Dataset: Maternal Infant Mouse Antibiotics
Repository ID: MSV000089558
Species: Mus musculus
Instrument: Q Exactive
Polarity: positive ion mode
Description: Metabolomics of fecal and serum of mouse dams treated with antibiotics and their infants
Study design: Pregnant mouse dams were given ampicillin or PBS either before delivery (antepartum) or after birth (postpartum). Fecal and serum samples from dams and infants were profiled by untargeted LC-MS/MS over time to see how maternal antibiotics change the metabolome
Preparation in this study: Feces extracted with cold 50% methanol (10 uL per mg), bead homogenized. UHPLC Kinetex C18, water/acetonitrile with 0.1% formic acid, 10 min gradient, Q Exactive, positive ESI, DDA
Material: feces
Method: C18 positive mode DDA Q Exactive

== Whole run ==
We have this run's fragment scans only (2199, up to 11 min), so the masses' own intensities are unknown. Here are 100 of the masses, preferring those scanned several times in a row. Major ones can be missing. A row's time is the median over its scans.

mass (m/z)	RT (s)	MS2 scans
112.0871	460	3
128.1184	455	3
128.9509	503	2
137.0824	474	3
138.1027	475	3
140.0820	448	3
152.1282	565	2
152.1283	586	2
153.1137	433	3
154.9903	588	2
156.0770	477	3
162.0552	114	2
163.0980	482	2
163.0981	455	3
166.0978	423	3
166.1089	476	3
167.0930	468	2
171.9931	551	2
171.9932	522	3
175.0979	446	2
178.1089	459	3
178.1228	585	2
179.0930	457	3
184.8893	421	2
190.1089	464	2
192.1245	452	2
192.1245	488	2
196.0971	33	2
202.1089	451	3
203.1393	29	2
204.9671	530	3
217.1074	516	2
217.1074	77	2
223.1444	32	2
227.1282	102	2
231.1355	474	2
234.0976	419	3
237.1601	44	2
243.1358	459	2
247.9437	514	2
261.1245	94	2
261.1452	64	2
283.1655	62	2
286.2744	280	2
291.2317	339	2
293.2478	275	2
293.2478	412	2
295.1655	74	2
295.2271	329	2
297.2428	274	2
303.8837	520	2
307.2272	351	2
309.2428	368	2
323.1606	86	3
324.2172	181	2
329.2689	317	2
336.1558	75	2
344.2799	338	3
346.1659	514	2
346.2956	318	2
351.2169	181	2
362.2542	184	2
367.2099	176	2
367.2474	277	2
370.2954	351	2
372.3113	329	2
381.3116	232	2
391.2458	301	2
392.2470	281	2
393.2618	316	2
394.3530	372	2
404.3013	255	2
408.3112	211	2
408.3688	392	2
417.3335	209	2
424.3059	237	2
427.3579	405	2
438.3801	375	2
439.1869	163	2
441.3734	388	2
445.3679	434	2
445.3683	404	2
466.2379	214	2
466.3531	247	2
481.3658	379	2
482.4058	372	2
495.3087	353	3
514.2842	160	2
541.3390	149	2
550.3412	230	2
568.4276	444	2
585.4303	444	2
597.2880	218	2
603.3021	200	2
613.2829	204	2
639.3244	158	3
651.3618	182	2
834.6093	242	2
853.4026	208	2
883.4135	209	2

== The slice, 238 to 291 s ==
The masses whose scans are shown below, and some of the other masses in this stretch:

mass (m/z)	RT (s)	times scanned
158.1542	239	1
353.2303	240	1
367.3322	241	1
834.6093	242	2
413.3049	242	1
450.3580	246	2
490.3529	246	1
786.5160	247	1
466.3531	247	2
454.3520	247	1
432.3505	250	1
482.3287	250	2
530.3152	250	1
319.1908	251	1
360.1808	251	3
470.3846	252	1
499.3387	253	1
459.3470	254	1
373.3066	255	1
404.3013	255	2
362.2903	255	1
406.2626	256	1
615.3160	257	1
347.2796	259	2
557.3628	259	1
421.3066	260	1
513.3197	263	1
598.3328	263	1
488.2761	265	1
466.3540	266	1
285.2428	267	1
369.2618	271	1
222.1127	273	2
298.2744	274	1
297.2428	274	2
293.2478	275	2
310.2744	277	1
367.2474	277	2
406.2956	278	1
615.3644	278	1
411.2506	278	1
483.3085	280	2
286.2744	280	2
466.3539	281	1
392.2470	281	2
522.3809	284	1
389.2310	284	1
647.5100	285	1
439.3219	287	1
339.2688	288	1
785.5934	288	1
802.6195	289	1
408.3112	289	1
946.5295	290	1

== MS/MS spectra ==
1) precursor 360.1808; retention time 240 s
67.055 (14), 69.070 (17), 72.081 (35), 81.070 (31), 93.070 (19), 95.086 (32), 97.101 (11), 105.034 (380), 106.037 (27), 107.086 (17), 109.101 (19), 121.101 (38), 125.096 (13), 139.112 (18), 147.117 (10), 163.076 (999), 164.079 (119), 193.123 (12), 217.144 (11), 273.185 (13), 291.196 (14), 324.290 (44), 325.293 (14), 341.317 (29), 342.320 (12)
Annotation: Tentatively Di(propylene glycol) dibenzoate, CC(COCC(C)OC(=O)c1ccccc1)OC(=O)c1ccccc1 (C20H22O5, [M+NH4]+). Confidence 0.62.
Fragment ions:
105.034 C7H5O+
163.076 C10H11O2+
Chance of each structure for C20H22O5 [M+NH4]+:
Di(propylene glycol) dibenzoate, CC(COCC(C)OC(=O)c1ccccc1)OC(=O)c1ccccc1 (0.62)
2-(2-benzoyloxypropoxy)propyl benzoate, CC(COC(=O)c1ccccc1)OCC(C)OC(=O)c1ccccc1 (0.14)
2-(1-benzoyloxypropan-2-yloxy)propyl benzoate, CC(COC(=O)c1ccccc1)OC(C)COC(=O)c1ccccc1 (0.06)
3-(3-benzoyloxypropoxy)propyl benzoate, O=C(OCCCOCCCOC(=O)c1ccccc1)c1ccccc1 (0.04)
none of these (0.14)

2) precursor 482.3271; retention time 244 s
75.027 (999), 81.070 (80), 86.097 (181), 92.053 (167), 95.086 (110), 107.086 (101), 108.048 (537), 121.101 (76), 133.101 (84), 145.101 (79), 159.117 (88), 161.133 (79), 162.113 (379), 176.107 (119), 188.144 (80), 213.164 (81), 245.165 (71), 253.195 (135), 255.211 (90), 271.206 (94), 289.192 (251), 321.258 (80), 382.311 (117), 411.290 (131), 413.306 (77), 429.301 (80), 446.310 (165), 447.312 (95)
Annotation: Small ions: 162.113 C7H16NO3+, 161.133 C12H17+, 159.117 C12H15+, 145.101 C11H13+, 133.101 C10H13+, 107.086 C8H11+, 95.086 C7H11+, 86.097 C5H12N+, 81.070 C6H9+. Possible markers: 86.097 (leucine or isoleucine immonium). No confident formula. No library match.

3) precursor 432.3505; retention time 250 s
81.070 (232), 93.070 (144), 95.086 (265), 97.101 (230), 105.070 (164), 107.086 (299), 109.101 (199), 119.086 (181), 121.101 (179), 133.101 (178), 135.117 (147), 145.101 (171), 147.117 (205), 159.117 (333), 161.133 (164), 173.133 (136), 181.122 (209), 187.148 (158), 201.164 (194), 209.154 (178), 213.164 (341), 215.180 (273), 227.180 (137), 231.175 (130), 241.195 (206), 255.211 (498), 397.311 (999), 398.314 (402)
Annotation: Small ions: 173.133 C13H17+, 161.133 C12H17+, 159.117 C12H15+, 147.117 C11H15+, 145.101 C11H13+, 135.117 C10H15+, 133.101 C10H13+, 119.086 C9H11+, 109.101 C8H13+, 107.086 C8H11+, 105.070 C8H9+, 97.101 C7H13+, 95.086 C7H11+, 93.070 C7H9+, 81.070 C6H9+. No confident formula. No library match.

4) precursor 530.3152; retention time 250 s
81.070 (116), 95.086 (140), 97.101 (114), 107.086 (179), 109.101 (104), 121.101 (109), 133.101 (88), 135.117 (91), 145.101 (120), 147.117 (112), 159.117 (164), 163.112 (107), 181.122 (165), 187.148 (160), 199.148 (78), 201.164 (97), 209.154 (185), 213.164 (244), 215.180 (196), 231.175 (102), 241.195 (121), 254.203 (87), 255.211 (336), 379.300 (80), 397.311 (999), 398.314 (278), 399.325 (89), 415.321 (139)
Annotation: Tentative composition C27H48NO7S+. This ion alone may not settle the call. Confidence 0.84.
Fragment ions:
81.070 C6H9+
95.086 C7H11+
97.101 C7H13+
107.086 C8H11+
109.101 C8H13+
133.101 C10H13+
135.117 C10H15+
145.101 C11H13+
147.117 C11H15+
159.117 C12H15+
163.112 C11H15O+
181.122 C11H17O2+
187.148 C14H19+
199.148 C15H19+
201.164 C15H21+
209.154 C13H21O2+
213.164 C16H21+
215.180 C16H23+
231.175 C16H23O+
241.195 C18H25+
255.211 C19H27+

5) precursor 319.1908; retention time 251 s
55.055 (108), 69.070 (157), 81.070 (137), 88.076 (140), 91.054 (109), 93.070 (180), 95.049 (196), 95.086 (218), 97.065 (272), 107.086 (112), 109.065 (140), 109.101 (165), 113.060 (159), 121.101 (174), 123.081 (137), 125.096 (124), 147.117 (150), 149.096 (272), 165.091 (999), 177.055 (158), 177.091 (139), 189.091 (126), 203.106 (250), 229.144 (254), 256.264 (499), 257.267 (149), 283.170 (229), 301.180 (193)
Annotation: The ion is C19H27O4+. This scan alone may not settle the call. Confidence 0.97.
Fragment ions:
55.055 C4H7+
69.070 C5H9+
81.070 C6H9+
91.054 C7H7+
93.070 C7H9+
95.049 C6H7O+
95.086 C7H11+
97.065 C6H9O+
107.086 C8H11+
109.065 C7H9O+
109.101 C8H13+
113.060 C6H9O2+
123.081 C8H11O+
125.096 C8H13O+
147.117 C11H15+
149.096 C10H13O+
165.091 C10H13O2+
177.055 C10H9O3+
177.091 C11H13O2+
189.091 C12H13O2+
203.106 C13H15O2+
229.144 C12H21O4+ loss of C7H6
283.170 C19H23O2+ loss of 2 H2O
301.180 C19H25O3+ loss of H2O

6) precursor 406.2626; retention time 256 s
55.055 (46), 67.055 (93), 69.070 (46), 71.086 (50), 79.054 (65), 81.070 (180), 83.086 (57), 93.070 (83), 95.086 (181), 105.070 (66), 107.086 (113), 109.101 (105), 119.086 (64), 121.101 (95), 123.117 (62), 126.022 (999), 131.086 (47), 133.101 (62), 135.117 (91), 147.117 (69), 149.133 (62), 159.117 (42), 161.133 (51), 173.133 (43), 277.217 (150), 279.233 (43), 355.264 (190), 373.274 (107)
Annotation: Ion C20H40NO5S+, likely [M+H]+ of C20H39NO5S; structure open. Confidence 0.89.
Fragment ions:
55.055 C4H7+
67.055 C5H7+
69.070 C5H9+
71.086 C5H11+
79.054 C6H7+
81.070 C6H9+
83.086 C6H11+
93.070 C7H9+
95.086 C7H11+
105.070 C8H9+
107.086 C8H11+
109.101 C8H13+
119.086 C9H11+
123.117 C9H15+
126.022 C2H8NO3S+
131.086 C10H11+
133.101 C10H13+
135.117 C10H15+
147.117 C11H15+
149.133 C11H17+
159.117 C12H15+
161.133 C12H17+
173.133 C13H17+
277.217 C18H29O2+
279.233 C18H31O2+

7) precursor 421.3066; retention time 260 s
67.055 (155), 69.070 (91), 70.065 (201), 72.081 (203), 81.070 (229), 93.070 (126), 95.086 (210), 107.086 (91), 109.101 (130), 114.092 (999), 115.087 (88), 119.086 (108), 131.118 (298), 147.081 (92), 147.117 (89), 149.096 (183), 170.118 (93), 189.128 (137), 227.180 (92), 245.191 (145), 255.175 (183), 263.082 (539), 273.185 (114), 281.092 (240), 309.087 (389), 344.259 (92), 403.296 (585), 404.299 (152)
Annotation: Ion C24H41N2O4+, likely [M+H]+ of C24H40N2O4; structure open. Confidence 0.79.
Fragment ions:
67.055 C5H7+
69.070 C5H9+
70.065 C4H8N+
72.081 C4H10N+
81.070 C6H9+
93.070 C7H9+
95.086 C7H11+
107.086 C8H11+
109.101 C8H13+
114.092 C6H12NO+
115.087 C5H11N2O+
119.086 C9H11+
131.118 C6H15N2O+
147.081 C10H11O+
147.117 C11H15+
149.096 C10H13O+
170.118 C9H16NO2+
189.128 C13H17O+
227.180 C17H23+
245.191 C17H25O+
273.185 C18H25O2+
344.259 C22H34NO2+ loss of C2H7NO2
403.296 C24H39N2O3+ loss of H2O

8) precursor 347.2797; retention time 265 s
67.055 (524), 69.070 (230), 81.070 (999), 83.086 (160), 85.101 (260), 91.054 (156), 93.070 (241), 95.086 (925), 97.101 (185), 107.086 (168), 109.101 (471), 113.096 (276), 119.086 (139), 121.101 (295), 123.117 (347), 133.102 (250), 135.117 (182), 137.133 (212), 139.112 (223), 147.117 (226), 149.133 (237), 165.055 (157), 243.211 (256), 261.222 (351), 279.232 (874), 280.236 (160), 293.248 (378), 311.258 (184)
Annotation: Ion C19H39O5+, likely [M+H]+ of C19H38O5; structure open. Confidence 0.99. Likely class: Fatty Acyls.
Fragment ions:
67.055 C5H7+
69.070 C5H9+
81.070 C6H9+
83.086 C6H11+
85.101 C6H13+
91.054 C7H7+
93.070 C7H9+
95.086 C7H11+
97.101 C7H13+
107.086 C8H11+
109.101 C8H13+
113.096 C7H13O+
119.086 C9H11+
123.117 C9H15+
133.102 C10H13+
135.117 C10H15+
137.133 C10H17+
139.112 C9H15O+
147.117 C11H15+
149.133 C11H17+
243.211 C18H27+
261.222 C18H29O+
279.232 C18H31O2+
293.248 C19H33O2+ loss of 3 H2O
311.258 C19H35O3+ loss of 2 H2O

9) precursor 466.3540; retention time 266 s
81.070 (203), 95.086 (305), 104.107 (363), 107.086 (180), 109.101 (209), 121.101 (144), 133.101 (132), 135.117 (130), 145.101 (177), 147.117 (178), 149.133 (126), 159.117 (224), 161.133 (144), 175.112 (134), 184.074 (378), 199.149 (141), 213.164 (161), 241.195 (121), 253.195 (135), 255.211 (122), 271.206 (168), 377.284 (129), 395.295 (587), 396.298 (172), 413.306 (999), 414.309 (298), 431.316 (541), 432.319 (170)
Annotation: Precursor ion composition C27H48NO5+; no structure assigned.
Fragment ions:
81.070 C6H9+
95.086 C7H11+
104.107 C5H14NO+
107.086 C8H11+
109.101 C8H13+
133.101 C10H13+
135.117 C10H15+
145.101 C11H13+
147.117 C11H15+
149.133 C11H17+
159.117 C12H15+
161.133 C12H17+
175.112 C12H15O+
199.149 C15H19+
213.164 C16H21+
241.195 C18H25+
253.195 C19H25+
255.211 C19H27+
377.284 C27H37O+
395.295 C27H39O2+
413.306 C27H41O3+ loss of 2 H2O + NH3
431.316 C27H43O4+ loss of H2O + NH3

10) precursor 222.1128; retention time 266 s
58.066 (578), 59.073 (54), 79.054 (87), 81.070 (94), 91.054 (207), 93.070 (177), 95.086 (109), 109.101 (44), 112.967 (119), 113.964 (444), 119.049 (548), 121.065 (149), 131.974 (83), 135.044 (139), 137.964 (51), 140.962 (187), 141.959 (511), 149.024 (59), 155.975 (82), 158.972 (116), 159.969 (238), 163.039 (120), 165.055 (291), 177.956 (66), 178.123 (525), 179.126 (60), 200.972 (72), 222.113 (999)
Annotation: The ion is C12H16NO3+. Confidence 1.00.
Fragment ions:
58.066 C3H8N+
79.054 C6H7+
81.070 C6H9+
91.054 C7H7+
93.070 C7H9+
95.086 C7H11+
109.101 C8H13+
119.049 C8H7O+
121.065 C8H9O+
135.044 C8H7O2+ loss of C4H9NO
149.024 C8H5O3+ loss of C4H11N
163.039 C9H7O3+ loss of C3H9N
165.055 C9H9O3+ loss of C3H7N
178.123 C11H16NO+ loss of CO2
222.113 precursor

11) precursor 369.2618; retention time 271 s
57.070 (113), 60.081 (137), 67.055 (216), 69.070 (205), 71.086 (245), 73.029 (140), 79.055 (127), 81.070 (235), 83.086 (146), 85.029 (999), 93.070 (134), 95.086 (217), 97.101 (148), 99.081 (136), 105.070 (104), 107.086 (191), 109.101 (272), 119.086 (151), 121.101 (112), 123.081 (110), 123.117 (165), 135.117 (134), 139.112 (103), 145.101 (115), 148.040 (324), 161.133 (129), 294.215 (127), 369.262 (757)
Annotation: Tentative composition C19H38NaO5+. Confidence 0.54.
Fragment ions:
57.070 C4H9+
67.055 C5H7+
69.070 C5H9+
71.086 C5H11+
73.029 C3H5O2+
79.055 C6H7+
81.070 C6H9+
83.086 C6H11+
85.029 C4H5O2+
93.070 C7H9+
95.086 C7H11+
97.101 C7H13+
99.081 C6H11O+
105.070 C8H9+
107.086 C8H11+
109.101 C8H13+
119.086 C9H11+
123.081 C8H11O+
123.117 C9H15+
135.117 C10H15+
139.112 C9H15O+
145.101 C11H13+
161.133 C12H17+
369.262 precursor

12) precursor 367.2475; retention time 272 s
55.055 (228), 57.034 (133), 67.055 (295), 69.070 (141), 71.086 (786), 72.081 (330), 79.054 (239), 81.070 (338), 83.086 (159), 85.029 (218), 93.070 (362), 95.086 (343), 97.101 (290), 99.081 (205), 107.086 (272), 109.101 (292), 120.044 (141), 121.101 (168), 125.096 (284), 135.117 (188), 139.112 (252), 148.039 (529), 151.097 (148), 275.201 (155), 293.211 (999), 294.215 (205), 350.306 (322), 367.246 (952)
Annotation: The ion is C21H35O5+. Confidence 0.96.
Fragment ions:
55.055 C4H7+
57.034 C3H5O+
67.055 C5H7+
69.070 C5H9+
71.086 C5H11+
79.054 C6H7+
81.070 C6H9+
83.086 C6H11+
85.029 C4H5O2+
93.070 C7H9+
95.086 C7H11+
97.101 C7H13+
99.081 C6H11O+
107.086 C8H11+
109.101 C8H13+
125.096 C8H13O+
135.117 C10H15+
139.112 C9H15O+
151.097 C6H15O4+
275.201 C18H27O2+ loss of C3H8O3
293.211 C18H29O3+ loss of C3H6O2
367.246 precursor

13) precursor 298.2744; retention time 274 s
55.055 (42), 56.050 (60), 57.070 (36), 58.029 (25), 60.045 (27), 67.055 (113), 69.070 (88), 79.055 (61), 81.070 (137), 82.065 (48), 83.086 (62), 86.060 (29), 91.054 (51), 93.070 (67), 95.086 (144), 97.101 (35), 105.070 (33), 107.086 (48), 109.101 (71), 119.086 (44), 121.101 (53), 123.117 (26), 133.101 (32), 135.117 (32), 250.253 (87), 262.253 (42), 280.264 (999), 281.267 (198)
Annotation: Tentatively the lipid SPB 18:2;O2 (C18H35NO2, [M+H]+). Confidence 0.65.
Fragment ions:
55.055 C4H7+
56.050 C3H6N+
67.055 C5H7+
69.070 C5H9+
79.055 C6H7+
81.070 C6H9+
82.065 C5H8N+
83.086 C6H11+
91.054 C7H7+
93.070 C7H9+
95.086 C7H11+
107.086 C8H11+
109.101 C8H13+
119.086 C9H11+
250.253 C17H32N+ loss of CH4O2
262.253 C18H32N+ loss of 2 H2O
280.264 C18H34NO+ loss of H2O

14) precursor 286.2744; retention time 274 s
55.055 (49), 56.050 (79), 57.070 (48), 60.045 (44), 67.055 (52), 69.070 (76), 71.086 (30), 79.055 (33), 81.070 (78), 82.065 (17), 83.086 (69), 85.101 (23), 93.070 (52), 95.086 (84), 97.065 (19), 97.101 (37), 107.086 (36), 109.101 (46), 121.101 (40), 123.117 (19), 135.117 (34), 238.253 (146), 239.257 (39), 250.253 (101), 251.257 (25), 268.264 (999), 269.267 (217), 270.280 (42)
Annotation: Ion C17H36NO2+, likely [M+H]+ of C17H35NO2; structure open. Confidence 0.96.
Fragment ions:
55.055 C4H7+
56.050 C3H6N+
57.070 C4H9+
60.045 C2H6NO+
67.055 C5H7+
69.070 C5H9+
81.070 C6H9+
83.086 C6H11+
93.070 C7H9+
95.086 C7H11+
109.101 C8H13+
238.253 C16H32N+ loss of CH4O2
250.253 C17H32N+ loss of 2 H2O
268.264 C17H34NO+ loss of H2O

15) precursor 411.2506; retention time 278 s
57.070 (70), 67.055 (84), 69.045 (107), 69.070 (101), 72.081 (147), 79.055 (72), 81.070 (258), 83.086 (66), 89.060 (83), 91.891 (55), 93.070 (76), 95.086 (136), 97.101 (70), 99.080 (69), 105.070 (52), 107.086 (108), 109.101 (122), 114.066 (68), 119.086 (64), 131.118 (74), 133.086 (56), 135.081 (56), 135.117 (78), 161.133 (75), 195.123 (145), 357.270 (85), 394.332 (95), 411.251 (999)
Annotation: Small ions: 161.133 C12H17+, 135.117 C10H15+, 135.081 C9H11O+, 133.086 C6H13O3+, 131.118 C6H15N2O+, 119.086 C9H11+, 114.066 C4H8N3O+, 109.101 C8H13+, 107.086 C8H11+, 105.070 C8H9+, 99.080 C6H11O+, 97.101 C7H13+, 95.086 C7H11+, 93.070 C7H9+, 89.060 C4H9O2+, 83.086 C6H11+, 81.070 C6H9+, 79.055 C6H7+, 72.081 C4H10N+, 69.070 C5H9+, 69.045 C3H5N2+, 67.055 C5H7+, 57.070 C4H9+. Possible markers: 133.086 (polyethylene glycol unit), 89.060 (polyethylene glycol unit). No confident formula. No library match.

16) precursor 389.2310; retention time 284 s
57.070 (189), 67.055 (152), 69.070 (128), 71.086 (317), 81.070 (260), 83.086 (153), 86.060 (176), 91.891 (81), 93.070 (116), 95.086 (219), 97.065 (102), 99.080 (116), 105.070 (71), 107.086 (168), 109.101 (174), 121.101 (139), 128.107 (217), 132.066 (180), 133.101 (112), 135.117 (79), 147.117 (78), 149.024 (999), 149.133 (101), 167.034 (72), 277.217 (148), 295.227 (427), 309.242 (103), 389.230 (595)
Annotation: Tentative composition C21H34NaO5+. This ion alone may not settle the call. Confidence 0.90.
Fragment ions:
57.070 C4H9+
67.055 C5H7+
69.070 C5H9+
71.086 C5H11+
81.070 C6H9+
83.086 C6H11+
93.070 C7H9+
95.086 C7H11+
97.065 C6H9O+
99.080 C6H11O+
105.070 C8H9+
107.086 C8H11+
109.101 C8H13+
133.101 C10H13+
135.117 C10H15+
147.117 C11H15+
149.024 C8H5O3+
149.133 C11H17+
167.034 C8H7O4+
277.217 C18H29O2+
295.227 C18H31O3+ loss of C3H3NaO2
309.242 C19H33O3+ loss of C2HNaO2
389.230 precursor

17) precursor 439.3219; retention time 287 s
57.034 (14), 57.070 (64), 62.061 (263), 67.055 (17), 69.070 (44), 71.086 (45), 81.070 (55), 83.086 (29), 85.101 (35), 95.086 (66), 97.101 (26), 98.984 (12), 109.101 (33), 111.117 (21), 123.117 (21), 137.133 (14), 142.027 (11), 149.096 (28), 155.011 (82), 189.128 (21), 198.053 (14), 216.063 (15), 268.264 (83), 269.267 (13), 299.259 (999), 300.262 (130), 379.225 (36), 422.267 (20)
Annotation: Small ions: 95.086 C7H11+, 81.070 C6H9+, 62.061 C2H8NO+, 57.070 C4H9+. No confident formula. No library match.

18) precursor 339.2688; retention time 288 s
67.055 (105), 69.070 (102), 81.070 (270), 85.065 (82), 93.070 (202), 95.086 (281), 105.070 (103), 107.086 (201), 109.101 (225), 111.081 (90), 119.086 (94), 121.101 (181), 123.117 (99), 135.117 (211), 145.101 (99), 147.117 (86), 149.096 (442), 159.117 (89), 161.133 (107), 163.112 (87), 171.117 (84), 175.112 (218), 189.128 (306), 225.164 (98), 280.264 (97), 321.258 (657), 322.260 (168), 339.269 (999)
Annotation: Tentative composition C24H35O+. May be an in-source fragment. Confidence 0.85.
Fragment ions:
67.055 C5H7+
69.070 C5H9+
81.070 C6H9+
85.065 C5H9O+
93.070 C7H9+
95.086 C7H11+
105.070 C8H9+
107.086 C8H11+
109.101 C8H13+
111.081 C7H11O+
119.086 C9H11+
123.117 C9H15+
135.117 C10H15+
145.101 C11H13+
147.117 C11H15+
149.096 C10H13O+
159.117 C12H15+
161.133 C12H17+
163.112 C11H15O+
171.117 C13H15+
175.112 C12H15O+
189.128 C13H17O+
225.164 C17H21+
321.258 C24H33+ loss of H2O
339.269 precursor

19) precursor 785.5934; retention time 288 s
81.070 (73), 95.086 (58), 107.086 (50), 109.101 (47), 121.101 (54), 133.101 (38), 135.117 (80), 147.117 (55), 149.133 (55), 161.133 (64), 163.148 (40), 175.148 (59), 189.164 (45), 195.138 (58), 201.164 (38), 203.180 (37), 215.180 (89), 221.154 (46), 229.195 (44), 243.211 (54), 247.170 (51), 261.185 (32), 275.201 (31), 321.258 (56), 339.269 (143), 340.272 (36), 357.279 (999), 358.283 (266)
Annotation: The ion is C48H81O8+. Confidence 1.00. Likely class: Steroids and steroid derivatives.
Fragment ions:
81.070 C6H9+
95.086 C7H11+
107.086 C8H11+
109.101 C8H13+
135.117 C10H15+
147.117 C11H15+
149.133 C11H17+
161.133 C12H17+
163.148 C12H19+
175.148 C13H19+
189.164 C14H21+
195.138 C12H19O2+
215.180 C16H23+
221.154 C14H21O2+
229.195 C17H25+
243.211 C18H27+
247.170 C16H23O2+
321.258 C24H33+
339.269 C24H35O+
357.279 C24H37O2+

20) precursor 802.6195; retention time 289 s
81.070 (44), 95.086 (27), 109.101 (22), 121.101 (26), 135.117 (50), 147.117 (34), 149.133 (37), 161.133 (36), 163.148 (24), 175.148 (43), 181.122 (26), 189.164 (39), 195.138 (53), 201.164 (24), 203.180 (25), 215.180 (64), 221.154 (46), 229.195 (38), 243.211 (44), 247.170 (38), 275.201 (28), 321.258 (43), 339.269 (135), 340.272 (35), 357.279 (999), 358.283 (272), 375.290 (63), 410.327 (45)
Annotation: Tentatively ChenoDeoxyCholic acid, CC(CCC(=O)O)C1CCC2C3C(O)CC4CC(O)CCC4(C)C3CCC12C or a related isomer (C24H40O4, [2M+NH4]+). This ion alone may not settle the call. Confidence 0.64.
Fragment ions:
81.070 C6H9+
135.117 C10H15+
175.148 C13H19+
195.138 C12H19O2+
215.180 C16H23+
221.154 C14H21O2+
243.211 C18H27+
321.258 C24H33+
339.269 C24H35O+
357.279 C24H37O2+
375.290 C24H39O3+
410.327 C24H44NO4+

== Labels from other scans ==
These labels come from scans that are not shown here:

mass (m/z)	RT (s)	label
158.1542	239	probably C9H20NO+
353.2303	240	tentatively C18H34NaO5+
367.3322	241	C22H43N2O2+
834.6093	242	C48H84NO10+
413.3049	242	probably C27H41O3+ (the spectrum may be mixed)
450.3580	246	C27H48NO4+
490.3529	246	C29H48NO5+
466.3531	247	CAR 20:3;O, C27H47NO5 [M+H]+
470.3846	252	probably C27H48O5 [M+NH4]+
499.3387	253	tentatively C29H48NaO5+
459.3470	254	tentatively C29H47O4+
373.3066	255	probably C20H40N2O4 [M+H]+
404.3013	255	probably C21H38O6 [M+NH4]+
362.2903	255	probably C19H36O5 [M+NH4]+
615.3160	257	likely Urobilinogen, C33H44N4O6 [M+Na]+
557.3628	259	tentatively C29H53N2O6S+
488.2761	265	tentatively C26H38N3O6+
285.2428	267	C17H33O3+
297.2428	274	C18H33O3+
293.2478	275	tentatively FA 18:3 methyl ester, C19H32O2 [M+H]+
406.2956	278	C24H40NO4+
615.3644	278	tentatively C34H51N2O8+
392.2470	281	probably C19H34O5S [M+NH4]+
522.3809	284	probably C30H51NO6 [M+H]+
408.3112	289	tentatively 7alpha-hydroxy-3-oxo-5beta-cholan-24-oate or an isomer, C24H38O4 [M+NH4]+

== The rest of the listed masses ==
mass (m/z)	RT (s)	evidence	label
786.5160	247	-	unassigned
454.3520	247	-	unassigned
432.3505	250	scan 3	unassigned
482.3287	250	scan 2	unassigned
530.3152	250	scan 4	tentatively C27H48NO7S+
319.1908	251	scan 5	probably C19H27O4+
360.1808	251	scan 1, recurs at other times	tentatively Di(propylene glycol) dibenzoate, C20H22O5 [M+NH4]+, usually a lab contaminant (perhaps background, or a peak's tail)
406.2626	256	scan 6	probably C20H39NO5S [M+H]+
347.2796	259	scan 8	probably C19H38O5 [M+H]+
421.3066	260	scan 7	probably C24H40N2O4 [M+H]+
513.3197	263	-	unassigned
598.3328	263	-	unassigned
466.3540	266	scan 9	C27H48NO5+
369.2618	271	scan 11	tentatively C19H38NaO5+
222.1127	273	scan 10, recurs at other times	C12H16NO3+ (perhaps background, or a peak's tail)
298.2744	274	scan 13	tentatively SPB 18:2;O2, C18H35NO2 [M+H]+
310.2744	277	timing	probably [M+NH4]+ of the molecule that gives 293.2478 (tentatively FA 18:3 methyl ester)
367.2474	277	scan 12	C21H35O5+
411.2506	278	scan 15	unassigned
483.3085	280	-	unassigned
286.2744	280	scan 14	probably C17H35NO2 [M+H]+
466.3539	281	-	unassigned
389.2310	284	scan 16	tentatively C21H34NaO5+
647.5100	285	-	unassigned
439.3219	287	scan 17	unassigned
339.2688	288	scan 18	tentatively C24H35O+
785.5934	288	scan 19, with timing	probably [2M+H]+ of the molecule that gives 802.6195 (tentatively ChenoDeoxyCholic acid or an isomer)
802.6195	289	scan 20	tentatively ChenoDeoxyCholic acid or an isomer, C24H40O4 [2M+NH4]+
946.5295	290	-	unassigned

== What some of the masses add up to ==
- At 275 s, 2 masses probably come from one molecule, tentatively FA 18:3 methyl ester (C19H32O2): 293.2478 [M+H]+ and 310.2744 [M+NH4]+.
- At 289 s, 2 masses probably come from one molecule, tentatively ChenoDeoxyCholic acid or an isomer (C24H40O4): 802.6195 [2M+NH4]+ and 785.5934 [2M+H]+.